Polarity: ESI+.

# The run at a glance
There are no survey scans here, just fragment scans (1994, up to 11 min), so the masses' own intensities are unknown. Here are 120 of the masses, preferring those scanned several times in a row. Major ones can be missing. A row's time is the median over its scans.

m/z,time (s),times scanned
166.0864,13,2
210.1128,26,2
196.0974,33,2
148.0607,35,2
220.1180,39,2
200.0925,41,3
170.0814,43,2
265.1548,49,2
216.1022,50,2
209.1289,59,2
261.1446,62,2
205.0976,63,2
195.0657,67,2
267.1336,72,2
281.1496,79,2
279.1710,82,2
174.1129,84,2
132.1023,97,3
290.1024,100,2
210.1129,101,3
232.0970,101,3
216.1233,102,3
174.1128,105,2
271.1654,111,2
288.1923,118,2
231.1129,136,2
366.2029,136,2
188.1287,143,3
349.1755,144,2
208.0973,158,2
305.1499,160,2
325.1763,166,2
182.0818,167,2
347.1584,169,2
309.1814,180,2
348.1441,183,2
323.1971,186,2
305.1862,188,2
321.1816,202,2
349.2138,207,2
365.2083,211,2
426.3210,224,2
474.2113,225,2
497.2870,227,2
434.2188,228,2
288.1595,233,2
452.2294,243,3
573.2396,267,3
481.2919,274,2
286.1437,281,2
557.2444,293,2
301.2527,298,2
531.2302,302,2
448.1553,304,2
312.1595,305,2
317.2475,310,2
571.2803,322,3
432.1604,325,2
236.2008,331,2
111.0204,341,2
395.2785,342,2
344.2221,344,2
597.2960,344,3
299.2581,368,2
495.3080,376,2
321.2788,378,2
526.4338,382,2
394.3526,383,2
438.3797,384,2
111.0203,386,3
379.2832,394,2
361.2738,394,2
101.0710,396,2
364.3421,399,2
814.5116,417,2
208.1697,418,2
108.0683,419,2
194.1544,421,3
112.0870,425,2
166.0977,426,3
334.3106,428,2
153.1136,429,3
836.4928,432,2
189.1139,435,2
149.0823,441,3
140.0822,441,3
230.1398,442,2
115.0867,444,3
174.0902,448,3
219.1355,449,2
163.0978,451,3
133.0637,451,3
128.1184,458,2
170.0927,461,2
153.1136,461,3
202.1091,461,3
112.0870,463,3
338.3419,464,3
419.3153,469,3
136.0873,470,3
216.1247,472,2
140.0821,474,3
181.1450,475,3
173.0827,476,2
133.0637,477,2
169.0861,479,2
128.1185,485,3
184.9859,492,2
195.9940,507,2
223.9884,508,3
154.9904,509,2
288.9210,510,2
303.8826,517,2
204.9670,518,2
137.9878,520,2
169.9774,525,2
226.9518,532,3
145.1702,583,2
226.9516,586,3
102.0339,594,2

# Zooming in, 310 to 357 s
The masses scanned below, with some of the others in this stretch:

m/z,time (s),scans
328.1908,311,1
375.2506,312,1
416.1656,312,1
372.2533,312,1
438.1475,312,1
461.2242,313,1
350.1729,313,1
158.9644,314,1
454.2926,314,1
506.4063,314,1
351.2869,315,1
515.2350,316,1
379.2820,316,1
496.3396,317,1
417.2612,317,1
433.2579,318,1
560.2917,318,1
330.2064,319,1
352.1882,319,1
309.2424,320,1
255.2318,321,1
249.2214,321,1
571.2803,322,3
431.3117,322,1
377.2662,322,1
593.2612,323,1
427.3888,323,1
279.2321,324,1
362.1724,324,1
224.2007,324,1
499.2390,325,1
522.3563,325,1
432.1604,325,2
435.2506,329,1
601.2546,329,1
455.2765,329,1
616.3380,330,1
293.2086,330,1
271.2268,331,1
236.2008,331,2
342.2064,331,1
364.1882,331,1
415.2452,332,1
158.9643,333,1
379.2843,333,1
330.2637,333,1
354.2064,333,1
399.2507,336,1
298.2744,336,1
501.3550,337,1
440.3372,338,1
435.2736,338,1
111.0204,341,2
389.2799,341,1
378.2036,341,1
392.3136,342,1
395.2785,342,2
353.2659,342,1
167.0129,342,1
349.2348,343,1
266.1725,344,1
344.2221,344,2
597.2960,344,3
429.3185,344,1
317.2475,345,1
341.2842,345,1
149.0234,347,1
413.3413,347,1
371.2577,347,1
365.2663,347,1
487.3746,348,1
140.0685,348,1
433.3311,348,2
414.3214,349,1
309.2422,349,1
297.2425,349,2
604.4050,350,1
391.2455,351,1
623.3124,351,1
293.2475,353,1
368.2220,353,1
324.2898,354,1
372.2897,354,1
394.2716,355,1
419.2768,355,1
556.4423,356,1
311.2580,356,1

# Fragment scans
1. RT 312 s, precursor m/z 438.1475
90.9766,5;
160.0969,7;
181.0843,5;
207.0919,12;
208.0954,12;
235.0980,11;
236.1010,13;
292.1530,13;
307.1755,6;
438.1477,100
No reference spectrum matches. No confident formula. Low-mass fragments fit 160.0969 C7H14NO3+.

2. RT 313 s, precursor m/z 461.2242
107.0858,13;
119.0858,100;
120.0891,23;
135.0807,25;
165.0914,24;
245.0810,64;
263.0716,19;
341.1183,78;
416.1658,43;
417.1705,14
Tentative composition C19H33N4O9+. The call may need more than this one scan. Confidence 0.66.
Chance of each structure for C19H32N4O9 [M+H]+: 11% CC(C)C(NC(=O)C(CC(=O)O)NC(=O)C(NC(=O)C(N)CCC(=O)O)C(C)C)C(=O)O (in silico) | 89% other
Assigned peaks: 107.0858 C8H11+ | 119.0858 C9H11+ | 135.0807 C9H11O+ | 165.0914 C10H13O2+ | 245.0810 C14H13O4+ | 416.1658 C17H26N3O9+ loss of C2H7N

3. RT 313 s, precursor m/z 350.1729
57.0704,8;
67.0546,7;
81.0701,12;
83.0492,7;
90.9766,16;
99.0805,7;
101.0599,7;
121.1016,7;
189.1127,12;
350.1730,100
C20H25NNaO3+; most likely C20H25NO3 as [M+Na]+. No structure assigned. Confidence 0.83. Class: Benzodioxoles. This ion alone may not settle the call.
Assigned peaks: 57.0704 C4H9+ | 67.0546 C5H7+ | 81.0701 C6H9+ | 83.0492 C5H7O+ | 99.0805 C6H11O+ | 101.0599 C5H9O2+ | 121.1016 C9H13+ | 350.1730 C20H25NNaO3+ (precursor)

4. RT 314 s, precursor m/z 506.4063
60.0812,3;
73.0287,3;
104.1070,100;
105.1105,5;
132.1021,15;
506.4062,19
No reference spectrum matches. Formula candidates: C27H56NO7+, score 0.57. Low-mass fragments fit 132.1021 C6H14NO2+, 104.1070 C5H14NO+. Commonly read as 104.1070 (choline), though other structures fit.

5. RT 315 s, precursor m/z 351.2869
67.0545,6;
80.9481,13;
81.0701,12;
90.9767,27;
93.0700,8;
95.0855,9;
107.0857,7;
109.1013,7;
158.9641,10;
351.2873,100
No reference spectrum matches. No confident formula. Low-mass fragments fit 109.1013 C8H13+, 107.0857 C8H11+, 95.0855 C7H11+, 93.0700 C7H9+, 81.0701 C6H9+, 67.0545 C5H7+.

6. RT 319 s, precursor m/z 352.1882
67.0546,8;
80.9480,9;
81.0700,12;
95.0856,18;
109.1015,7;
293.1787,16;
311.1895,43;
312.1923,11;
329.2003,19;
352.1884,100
[M+Na]+ of C20H27NO3; best candidate, uncertain: Piperamide-C9:1, O=C(CCCCCCC=Cc1ccc2c(c1)OCO2)N1CCCC1. This ion alone may not settle the call. Confidence 0.61.
Assigned peaks: 67.0546 C5H7+ | 81.0700 C6H9+ | 95.0856 C7H11+ | 109.1015 C8H13+ | 293.1787 C20H23NO+• | 311.1895 C20H25NO2+• | 329.2003 C20H27NO3+• | 352.1884 C20H27NNaO3+ (precursor)

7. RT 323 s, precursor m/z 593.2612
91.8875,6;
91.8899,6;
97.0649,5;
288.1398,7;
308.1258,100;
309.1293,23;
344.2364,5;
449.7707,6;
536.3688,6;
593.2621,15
Tentative composition C34H38N2NaO6+. Confidence 0.86.
Assigned peaks: 97.0649 C6H9O+ | 288.1398 C20H18NO+ | 308.1258 C17H19NNaO3+ | 593.2621 C34H38N2NaO6+ (precursor)

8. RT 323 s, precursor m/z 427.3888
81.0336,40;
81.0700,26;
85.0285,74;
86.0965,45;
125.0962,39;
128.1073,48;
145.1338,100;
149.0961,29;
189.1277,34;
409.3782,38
Tentative composition C25H51N2O3+. This scan alone may not settle the call. Confidence 0.71.
Assigned peaks: 81.0336 C5H5O+ | 81.0700 C6H9+ | 85.0285 C4H5O2+ | 86.0965 C5H12N+ | 125.0962 C8H13O+ | 128.1073 C7H14NO+ | 145.1338 C7H17N2O+ | 149.0961 C10H13O+ | 189.1277 C13H17O+ | 409.3782 C25H49N2O2+ loss of H2O

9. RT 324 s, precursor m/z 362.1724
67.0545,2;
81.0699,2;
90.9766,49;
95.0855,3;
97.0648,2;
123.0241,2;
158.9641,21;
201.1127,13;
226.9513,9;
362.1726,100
The ion is C21H25NNaO3+. This ion alone may not settle the call.

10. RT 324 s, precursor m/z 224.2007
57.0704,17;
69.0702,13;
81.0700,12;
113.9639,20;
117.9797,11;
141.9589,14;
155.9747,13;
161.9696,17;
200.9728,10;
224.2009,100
The ion is C14H26NO+.

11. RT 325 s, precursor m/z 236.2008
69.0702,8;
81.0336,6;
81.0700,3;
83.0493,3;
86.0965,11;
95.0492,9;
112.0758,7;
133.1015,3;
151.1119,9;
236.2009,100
Probably FA 10:2 amide of piperidine, C15H25NO, as [M+H]+. Confidence 0.81.
Assigned peaks: 69.0702 C5H9+ | 81.0336 C5H5O+ | 81.0700 C6H9+ | 83.0493 C5H7O+ | 86.0965 C5H12N+ | 95.0492 C6H7O+ | 112.0758 C6H10NO+ | 133.1015 C10H13+ | 151.1119 C10H15O+ loss of C5H11N | 236.2009 C15H26NO+ (precursor)

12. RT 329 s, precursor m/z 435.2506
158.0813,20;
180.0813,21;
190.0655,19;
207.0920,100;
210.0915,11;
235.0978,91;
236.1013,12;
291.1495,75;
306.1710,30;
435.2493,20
[M+H]+ of C24H30N6O2; a weak lead is CCCCC(=O)N(Cc1ccc(-c2ccccc2-c2nn[nH]n2)cc1)C(C(N)=O)C(C)C or something close to it. Confidence 0.52.
Chance of each structure for C24H30N6O2 [M+H]+: 41% CCCCC(=O)N(Cc1ccc(-c2ccccc2-c2nn[nH]n2)cc1)C(C(N)=O)C(C)C | 59% other
Assigned peaks: 180.0813 C13H10N+ | 190.0655 C14H8N+ | 207.0920 C14H11N2+ | 210.0915 C14H12NO+ | 235.0978 C14H11N4+ | 291.1495 C19H19N2O+ | 306.1710 C18H20N5+ | 435.2493 C24H31N6O2+ (precursor)

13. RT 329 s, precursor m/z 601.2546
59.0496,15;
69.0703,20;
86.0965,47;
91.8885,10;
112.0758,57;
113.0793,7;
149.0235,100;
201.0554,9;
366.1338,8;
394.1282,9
C34H37N2O8+; most likely C34H36N2O8 as [M+H]+. No structure assigned. Confidence 0.77. Class: Benzodioxoles.
Assigned peaks: 59.0496 C3H7O+ | 69.0703 C5H9+ | 86.0965 C5H12N+ | 112.0758 C6H10NO+ | 149.0235 C8H5O3+ | 201.0554 C12H9O3+ | 366.1338 C21H20NO5+ | 394.1282 C22H20NO6+

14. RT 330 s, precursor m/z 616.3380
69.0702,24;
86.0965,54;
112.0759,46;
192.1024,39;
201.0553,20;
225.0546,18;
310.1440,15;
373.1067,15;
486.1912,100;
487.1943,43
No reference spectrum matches. Formula candidates: C36H46N3O6+, score 0.12. Low-mass fragments fit 112.0759 C6H10NO+, 86.0965 C5H12N+, 69.0702 C5H9+. Commonly read as 86.0965 (leucine or isoleucine immonium), though other structures fit.

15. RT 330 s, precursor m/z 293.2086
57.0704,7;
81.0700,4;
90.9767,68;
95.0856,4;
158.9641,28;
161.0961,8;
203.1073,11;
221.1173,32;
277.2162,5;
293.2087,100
The ion is C16H30NaO3+. This ion alone may not settle the call. Some main peaks are unassigned, so the spectrum may be mixed.

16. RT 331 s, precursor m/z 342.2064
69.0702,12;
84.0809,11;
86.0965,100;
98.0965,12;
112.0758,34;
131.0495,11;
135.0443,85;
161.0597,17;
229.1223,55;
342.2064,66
Neutral formula C21H27NO3 ([M+H]+); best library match Pipernonaline, SMILES O=C(C=CCCCCC=Cc1ccc2c(c1)OCO2)N1CCCCC1. Class: Organoheterocyclic compounds / Benzodioxoles.
Assigned peaks: 69.0702 C5H9+ | 84.0809 C5H10N+ tetrahydropyridinium (piperidine type) | 86.0965 C5H12N+ from *N1CCCCC1 | 98.0965 C6H12N+ | 112.0758 C6H10NO+ from *C(=O)N1CCCCC1 | 131.0495 C9H7O+ | 135.0443 C8H7O2+ | 161.0597 C10H9O2+ from *CC=Cc1ccc2c(c1)OCO2 | 229.1223 C15H17O2+ from *C=CCCCCC=Cc1ccc2c(c1)OCO2 | 342.2064 C21H28NO3+ (precursor)

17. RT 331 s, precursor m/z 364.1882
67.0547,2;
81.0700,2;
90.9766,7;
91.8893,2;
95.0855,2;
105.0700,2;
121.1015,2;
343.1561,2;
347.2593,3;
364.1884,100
Elutes with scan 16, and together they fit one molecule, C21H27NO3, as [M+H]+ there and [M+Na]+ here. That would make the ion C21H27NNaO3+.

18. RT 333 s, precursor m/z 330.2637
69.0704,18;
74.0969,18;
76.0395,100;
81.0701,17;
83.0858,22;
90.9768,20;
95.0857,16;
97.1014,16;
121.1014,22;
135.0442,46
[M+H]+ of C18H35NO4; a weak lead is 3-hydroxyhexadecanoyl glycine, CCCCCCCCCCCCCC(O)CC(=O)NCC(=O)O or something close to it. Confidence 0.59. Class: Carboxylic acids and derivatives.
Assigned peaks: 69.0704 C5H9+ | 74.0969 C4H12N+ | 76.0395 C2H6NO2+ | 81.0701 C6H9+ | 83.0858 C6H11+ | 95.0857 C7H11+ | 97.1014 C7H13+ | 121.1014 C9H13+ | 135.0442 C8H7O2+

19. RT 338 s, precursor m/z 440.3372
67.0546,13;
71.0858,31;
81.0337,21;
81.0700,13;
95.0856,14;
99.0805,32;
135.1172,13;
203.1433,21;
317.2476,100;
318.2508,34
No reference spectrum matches. No confident formula. Low-mass fragments fit 135.1172 C10H15+, 99.0805 C6H11O+, 95.0856 C7H11+, 81.0700 C6H9+, 81.0337 C5H5O+, 71.0858 C5H11+, 67.0546 C5H7+.

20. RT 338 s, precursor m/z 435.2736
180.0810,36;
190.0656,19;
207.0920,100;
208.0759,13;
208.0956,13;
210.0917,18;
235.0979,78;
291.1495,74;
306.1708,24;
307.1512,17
Tentative composition C23H40NaO6+. This scan alone may not settle the call. Some main peaks are unassigned, so the spectrum may be mixed.

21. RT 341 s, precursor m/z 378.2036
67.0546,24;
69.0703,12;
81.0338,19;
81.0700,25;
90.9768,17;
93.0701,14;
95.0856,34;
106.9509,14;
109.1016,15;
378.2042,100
C22H29NNaO3+; most likely C22H29NO3 as [M+Na]+. No structure assigned. This ion alone may not settle the call. Confidence 0.82.
Assigned peaks: 67.0546 C5H7+ | 69.0703 C5H9+ | 81.0338 C5H5O+ | 81.0700 C6H9+ | 93.0701 C7H9+ | 95.0856 C7H11+ | 109.1016 C8H13+ | 378.2042 C22H29NNaO3+ (precursor)

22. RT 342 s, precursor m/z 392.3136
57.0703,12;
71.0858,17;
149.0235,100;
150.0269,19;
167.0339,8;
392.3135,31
The ion is C22H43NNaO3+. This ion alone may not settle the call.

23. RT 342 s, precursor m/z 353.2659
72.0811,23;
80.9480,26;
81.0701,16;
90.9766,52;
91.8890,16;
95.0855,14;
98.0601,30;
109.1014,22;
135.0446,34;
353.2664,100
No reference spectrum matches. No confident formula. Low-mass fragments fit 109.1014 C8H13+, 98.0601 C5H8NO+, 95.0855 C7H11+, 81.0701 C6H9+, 72.0811 C4H10N+.

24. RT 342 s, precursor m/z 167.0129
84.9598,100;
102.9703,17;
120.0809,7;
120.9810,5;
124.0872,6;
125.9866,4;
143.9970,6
Reads as inorganic or metal-containing ion. Confidence 0.80.

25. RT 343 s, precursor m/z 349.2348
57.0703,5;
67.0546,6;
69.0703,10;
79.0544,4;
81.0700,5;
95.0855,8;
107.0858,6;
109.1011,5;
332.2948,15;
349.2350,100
Tentative composition C19H34NaO4+. This ion alone may not settle the call. Confidence 0.86.
Assigned peaks: 57.0703 C4H9+ | 67.0546 C5H7+ | 69.0703 C5H9+ | 79.0544 C6H7+ | 81.0700 C6H9+ | 95.0855 C7H11+ | 107.0858 C8H11+ | 109.1011 C8H13+ | 349.2350 C19H34NaO4+ (precursor)

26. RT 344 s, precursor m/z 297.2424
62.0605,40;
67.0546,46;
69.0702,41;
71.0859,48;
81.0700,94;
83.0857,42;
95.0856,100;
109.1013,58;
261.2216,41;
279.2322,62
Tentatively the lipid FA 18:1;O2 (C18H34O4, [M+H-H2O]+). Confidence 0.54.
Assigned peaks: 67.0546 C5H7+ | 69.0702 C5H9+ | 71.0859 C5H11+ | 81.0700 C6H9+ | 83.0857 C6H11+ | 95.0856 C7H11+ | 109.1013 C8H13+ | 261.2216 C18H29O+ loss of 2 H2O | 279.2322 C18H31O2+ loss of H2O

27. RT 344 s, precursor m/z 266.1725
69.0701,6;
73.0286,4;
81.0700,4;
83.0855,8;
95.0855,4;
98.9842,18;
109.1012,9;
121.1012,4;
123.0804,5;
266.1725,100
C13H25NNaO3+; most likely C13H25NO3 as [M+Na]+. No structure assigned. This ion alone may not settle the call. Confidence 0.83.
Assigned peaks: 69.0701 C5H9+ | 73.0286 C3H5O2+ | 81.0700 C6H9+ | 83.0855 C6H11+ | 95.0855 C7H11+ | 109.1012 C8H13+ | 121.1012 C9H13+ | 123.0804 C8H11O+ | 266.1725 C13H25NNaO3+ (precursor)

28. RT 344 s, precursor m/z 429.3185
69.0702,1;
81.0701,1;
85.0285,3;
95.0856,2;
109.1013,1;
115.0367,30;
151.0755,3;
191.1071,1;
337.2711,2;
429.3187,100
C22H46NaO6+; most likely C22H46O6 as [M+Na]+. No structure assigned. Confidence 0.73.
Assigned peaks: 69.0702 C5H9+ | 85.0285 C4H5O2+ | 95.0856 C7H11+ | 115.0367 C3H8NaO3+ | 151.0755 C9H11O2+ | 337.2711 C19H38NaO3+ loss of C3H8O3 | 429.3187 C22H46NaO6+ (precursor)

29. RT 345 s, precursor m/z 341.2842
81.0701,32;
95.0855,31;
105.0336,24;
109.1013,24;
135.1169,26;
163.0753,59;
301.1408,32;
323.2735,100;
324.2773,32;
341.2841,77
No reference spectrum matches. No confident formula. Losses from the precursor: H2O to 323.2735. Low-mass fragments fit 135.1169 C10H15+, 109.1013 C8H13+, 95.0855 C7H11+, 81.0701 C6H9+.

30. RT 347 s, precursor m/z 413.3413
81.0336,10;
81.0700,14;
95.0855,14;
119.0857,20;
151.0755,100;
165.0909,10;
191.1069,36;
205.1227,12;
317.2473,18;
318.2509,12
[M+H]+ of C28H44O2; a weak lead is CC(C)=CCCC(C)CCCC(C)=CCCC1(C)CCc2cc(O)c(C)c(C)c2O1 or something close to it. Confidence 0.51. Class: Prenol lipids.
Chance of each structure for C28H44O2 [M+H]+: 31% CC(C)=CCCC(C)CCCC(C)=CCCC1(C)CCc2cc(O)c(C)c(C)c2O1 | 18% CC(=CCCC1(C)CCc2c(C)c(O)cc(C)c2O1)CCC=C(C)CCCC(C)C | 4% C=CC(C(C)CCC=C(C)CCCC(C)C)C1(C)CCc2c(C)c(O)cc(C)c2O1 | 47% other
Assigned peaks: 81.0336 C5H5O+ | 81.0700 C6H9+ | 95.0855 C7H11+ | 119.0857 C9H11+ | 151.0755 C9H11O2+ | 165.0909 C10H13O2+ | 191.1069 C12H15O2+ | 205.1227 C13H17O2+ | 317.2473 C21H33O2+ loss of C7H12

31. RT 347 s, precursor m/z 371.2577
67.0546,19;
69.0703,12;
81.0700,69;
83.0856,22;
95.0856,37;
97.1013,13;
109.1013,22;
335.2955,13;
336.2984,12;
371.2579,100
Tentative composition C24H35O3+. Confidence 0.83.
Assigned peaks: 67.0546 C5H7+ | 69.0703 C5H9+ | 81.0700 C6H9+ | 83.0856 C6H11+ | 95.0856 C7H11+ | 97.1013 C7H13+ | 109.1013 C8H13+ | 371.2579 C24H35O3+ (precursor)

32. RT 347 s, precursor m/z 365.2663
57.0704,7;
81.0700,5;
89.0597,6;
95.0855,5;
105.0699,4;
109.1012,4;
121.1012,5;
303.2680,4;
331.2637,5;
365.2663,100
Tentative composition C20H38NaO4+. This scan alone may not settle the call. Confidence 0.72.
Assigned peaks: 57.0704 C4H9+ | 81.0700 C6H9+ | 95.0855 C7H11+ | 105.0699 C8H9+ | 109.1012 C8H13+ | 121.1012 C9H13+ | 365.2663 C20H38NaO4+ (precursor)

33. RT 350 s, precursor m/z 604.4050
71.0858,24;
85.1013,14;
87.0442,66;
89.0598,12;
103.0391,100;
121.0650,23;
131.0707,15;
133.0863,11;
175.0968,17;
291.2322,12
[M+NH4]+ of C31H54O10; a weak lead is CCCCCCCCCc1ccc(OCCOCCOCCOCCOCCOCCOCCOCC(=O)O)cc1 or something close to it. Confidence 0.52. Class: Phenol ethers.
Chance of each structure for C31H54O10 [M+NH4]+: 39% CCCCCCCCCc1ccc(OCCOCCOCCOCCOCCOCCOCCOCC(=O)O)cc1 | 5% CCC(C)CCC(CC)c1ccc(OCCOCCOCCOCCOCCOCCOCCOCC(=O)O)cc1 | 3% CCCCCCC(C)(C)c1ccc(OCCOCCOCCOCCOCCOCCOCCOCC(=O)O)cc1 (in silico) | 53% other
Assigned peaks: 71.0858 C5H11+ | 85.1013 C6H13+ | 87.0442 C4H7O2+ | 89.0598 C4H9O2+ | 103.0391 C4H7O3+ | 121.0650 C8H9O+ | 131.0707 C6H11O3+ | 133.0863 C6H13O3+ | 175.0968 C8H15O4+ | 291.2322 C19H31O2+

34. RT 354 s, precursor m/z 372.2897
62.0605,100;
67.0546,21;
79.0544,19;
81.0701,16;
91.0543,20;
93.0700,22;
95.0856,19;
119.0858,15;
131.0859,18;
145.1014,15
Fragments are those of a N-acylethanolamine. Mass fits NAE 22:6, C24H37NO2, as [M+H]+.
Assigned peaks: 62.0605 C2H8NO+ | 67.0546 C5H7+ | 79.0544 C6H7+ | 81.0701 C6H9+ | 91.0543 C7H7+ | 93.0700 C7H9+ | 95.0856 C7H11+ | 119.0858 C9H11+ | 131.0859 C10H11+ | 145.1014 C11H13+

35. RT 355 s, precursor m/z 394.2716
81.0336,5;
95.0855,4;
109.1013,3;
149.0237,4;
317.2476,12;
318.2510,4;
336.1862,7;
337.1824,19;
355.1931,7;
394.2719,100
Elutes with scan 34, and the two masses fit one molecule, C24H37NO2, as [M+H]+ there and [M+Na]+ here. That would make the ion C24H37NNaO2+.
Assigned peaks: 81.0336 C5H5O+ | 95.0855 C7H11+ | 109.1013 C8H13+ | 317.2476 C21H33O2+ loss of C3H4NNa | 394.2719 C24H37NNaO2+ (precursor)

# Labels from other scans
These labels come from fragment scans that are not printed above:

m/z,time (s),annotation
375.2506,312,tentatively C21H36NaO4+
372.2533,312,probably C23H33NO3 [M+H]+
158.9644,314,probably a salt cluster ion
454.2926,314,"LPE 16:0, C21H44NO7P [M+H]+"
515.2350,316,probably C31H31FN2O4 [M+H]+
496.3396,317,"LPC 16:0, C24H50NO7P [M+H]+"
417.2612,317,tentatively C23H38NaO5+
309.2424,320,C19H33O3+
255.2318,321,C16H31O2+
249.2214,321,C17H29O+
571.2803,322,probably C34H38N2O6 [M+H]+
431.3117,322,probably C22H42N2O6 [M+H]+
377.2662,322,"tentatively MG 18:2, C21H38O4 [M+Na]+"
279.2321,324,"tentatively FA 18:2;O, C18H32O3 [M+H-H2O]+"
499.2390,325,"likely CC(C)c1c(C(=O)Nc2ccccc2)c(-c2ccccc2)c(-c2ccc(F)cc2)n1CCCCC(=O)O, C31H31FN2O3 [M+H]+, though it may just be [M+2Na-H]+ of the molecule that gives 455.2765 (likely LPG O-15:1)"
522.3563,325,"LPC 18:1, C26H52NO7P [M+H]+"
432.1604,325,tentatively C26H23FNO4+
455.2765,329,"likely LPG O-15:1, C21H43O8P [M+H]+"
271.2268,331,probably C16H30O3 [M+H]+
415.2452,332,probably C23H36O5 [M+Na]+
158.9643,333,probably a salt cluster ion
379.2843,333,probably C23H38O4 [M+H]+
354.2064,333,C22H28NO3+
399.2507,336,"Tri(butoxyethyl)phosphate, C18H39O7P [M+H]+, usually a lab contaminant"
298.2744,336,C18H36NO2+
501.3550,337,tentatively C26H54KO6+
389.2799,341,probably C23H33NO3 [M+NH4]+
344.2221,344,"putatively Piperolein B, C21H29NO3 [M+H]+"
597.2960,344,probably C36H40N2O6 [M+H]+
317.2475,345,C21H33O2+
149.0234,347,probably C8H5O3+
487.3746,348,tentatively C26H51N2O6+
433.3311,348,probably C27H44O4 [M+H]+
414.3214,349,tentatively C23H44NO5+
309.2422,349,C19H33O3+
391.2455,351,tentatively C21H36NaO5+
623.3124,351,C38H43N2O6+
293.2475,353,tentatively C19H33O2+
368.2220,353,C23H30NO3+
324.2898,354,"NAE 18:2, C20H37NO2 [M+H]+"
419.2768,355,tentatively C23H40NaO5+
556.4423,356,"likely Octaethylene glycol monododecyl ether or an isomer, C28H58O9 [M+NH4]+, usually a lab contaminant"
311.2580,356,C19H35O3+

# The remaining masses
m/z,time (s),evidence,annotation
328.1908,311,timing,probably [M+H]+ of the molecule that gives 350.1729 (C20H25NO3)
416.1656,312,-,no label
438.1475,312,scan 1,no label
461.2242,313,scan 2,tentatively C19H33N4O9+
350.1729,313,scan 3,probably C20H25NO3 [M+Na]+
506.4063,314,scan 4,no label
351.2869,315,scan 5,no label
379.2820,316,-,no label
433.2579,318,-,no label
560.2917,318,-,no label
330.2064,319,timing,probably [M+H]+ of the molecule that gives 352.1882 (tentatively Piperamide-C9:1)
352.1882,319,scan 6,"tentatively Piperamide-C9:1, C20H27NO3 [M+Na]+"
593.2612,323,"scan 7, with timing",probably [M+Na]+ of the molecule that gives 571.2803 (C34H38N2O6)
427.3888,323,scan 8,tentatively C25H51N2O3+
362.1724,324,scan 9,probably C21H25NNaO3+
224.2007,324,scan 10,probably C14H26NO+
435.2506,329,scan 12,"tentatively CCCCC(=O)N(Cc1ccc(-c2ccccc2-c2nn[nH]n2)cc1)C(C(N)=O)C(C)C or an isomer, C24H30N6O2 [M+H]+"
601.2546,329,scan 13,probably C34H36N2O8 [M+H]+
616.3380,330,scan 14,no label
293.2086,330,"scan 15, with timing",probably [M+Na]+ of the molecule that gives 271.2268 (C16H30O3)
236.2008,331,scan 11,"likely FA 10:2 amide of piperidine, C15H25NO [M+H]+"
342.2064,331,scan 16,"putatively Pipernonaline, C21H27NO3 [M+H]+"
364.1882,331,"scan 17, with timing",probably [M+Na]+ of the molecule that gives 342.2064 (putatively Pipernonaline)
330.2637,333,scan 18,"tentatively 3-hydroxyhexadecanoyl glycine or an isomer, C18H35NO4 [M+H]+"
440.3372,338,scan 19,no label
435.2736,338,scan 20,tentatively C23H40NaO6+ (the spectrum may be mixed)
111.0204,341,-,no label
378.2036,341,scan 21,probably C22H29NO3 [M+Na]+
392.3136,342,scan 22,probably C22H43NNaO3+
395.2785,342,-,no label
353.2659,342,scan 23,no label
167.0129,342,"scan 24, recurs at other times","probably an inorganic or metal-containing ion (perhaps background, or a peak's tail)"
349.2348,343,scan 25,tentatively C19H34NaO4+
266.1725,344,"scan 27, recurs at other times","probably C13H25NO3 [M+Na]+ (perhaps background, or a peak's tail)"
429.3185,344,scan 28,probably C22H46O6 [M+Na]+
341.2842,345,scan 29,no label
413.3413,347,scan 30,"tentatively CC(C)=CCCC(C)CCCC(C)=CCCC1(C)CCc2cc(O)c(C)c(C)c2O1 or an isomer, C28H44O2 [M+H]+"
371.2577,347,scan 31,tentatively C24H35O3+
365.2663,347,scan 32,tentatively C20H38NaO4+
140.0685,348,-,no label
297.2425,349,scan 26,"tentatively FA 18:1;O2, C18H34O4 [M+H-H2O]+"
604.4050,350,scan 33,"tentatively CCCCCCCCCc1ccc(OCCOCCOCCOCCOCCOCCOCCOCC(=O)O)cc1 or an isomer, C31H54O10 [M+NH4]+, usually a lab contaminant"
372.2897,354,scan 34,"NAE 22:6, C24H37NO2 [M+H]+"
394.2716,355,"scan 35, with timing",probably [M+Na]+ of the molecule that gives 372.2897 (NAE 22:6)

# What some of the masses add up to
- At 313 s, 2 masses probably come from one molecule, C20H25NO3: 350.1729 [M+Na]+ and 328.1908 [M+H]+.
- At 319 s, 2 masses probably come from one molecule, tentatively Piperamide-C9:1 (C20H27NO3): 352.1882 [M+Na]+ and 330.2064 [M+H]+.
- At 322 s, 2 masses probably come from one molecule, C34H38N2O6: 571.2803 [M+H]+ and 593.2612 [M+Na]+.
- At 331 s, 2 masses probably come from one molecule, C16H30O3: 271.2268 [M+H]+ and 293.2086 [M+Na]+.
- At 331 s, 2 masses probably come from one molecule, putatively Pipernonaline (C21H27NO3): 342.2064 [M+H]+ and 364.1882 [M+Na]+.
- At 354 s, 2 masses probably come from one molecule, NAE 22:6 (C24H37NO2): 372.2897 [M+H]+ and 394.2716 [M+Na]+.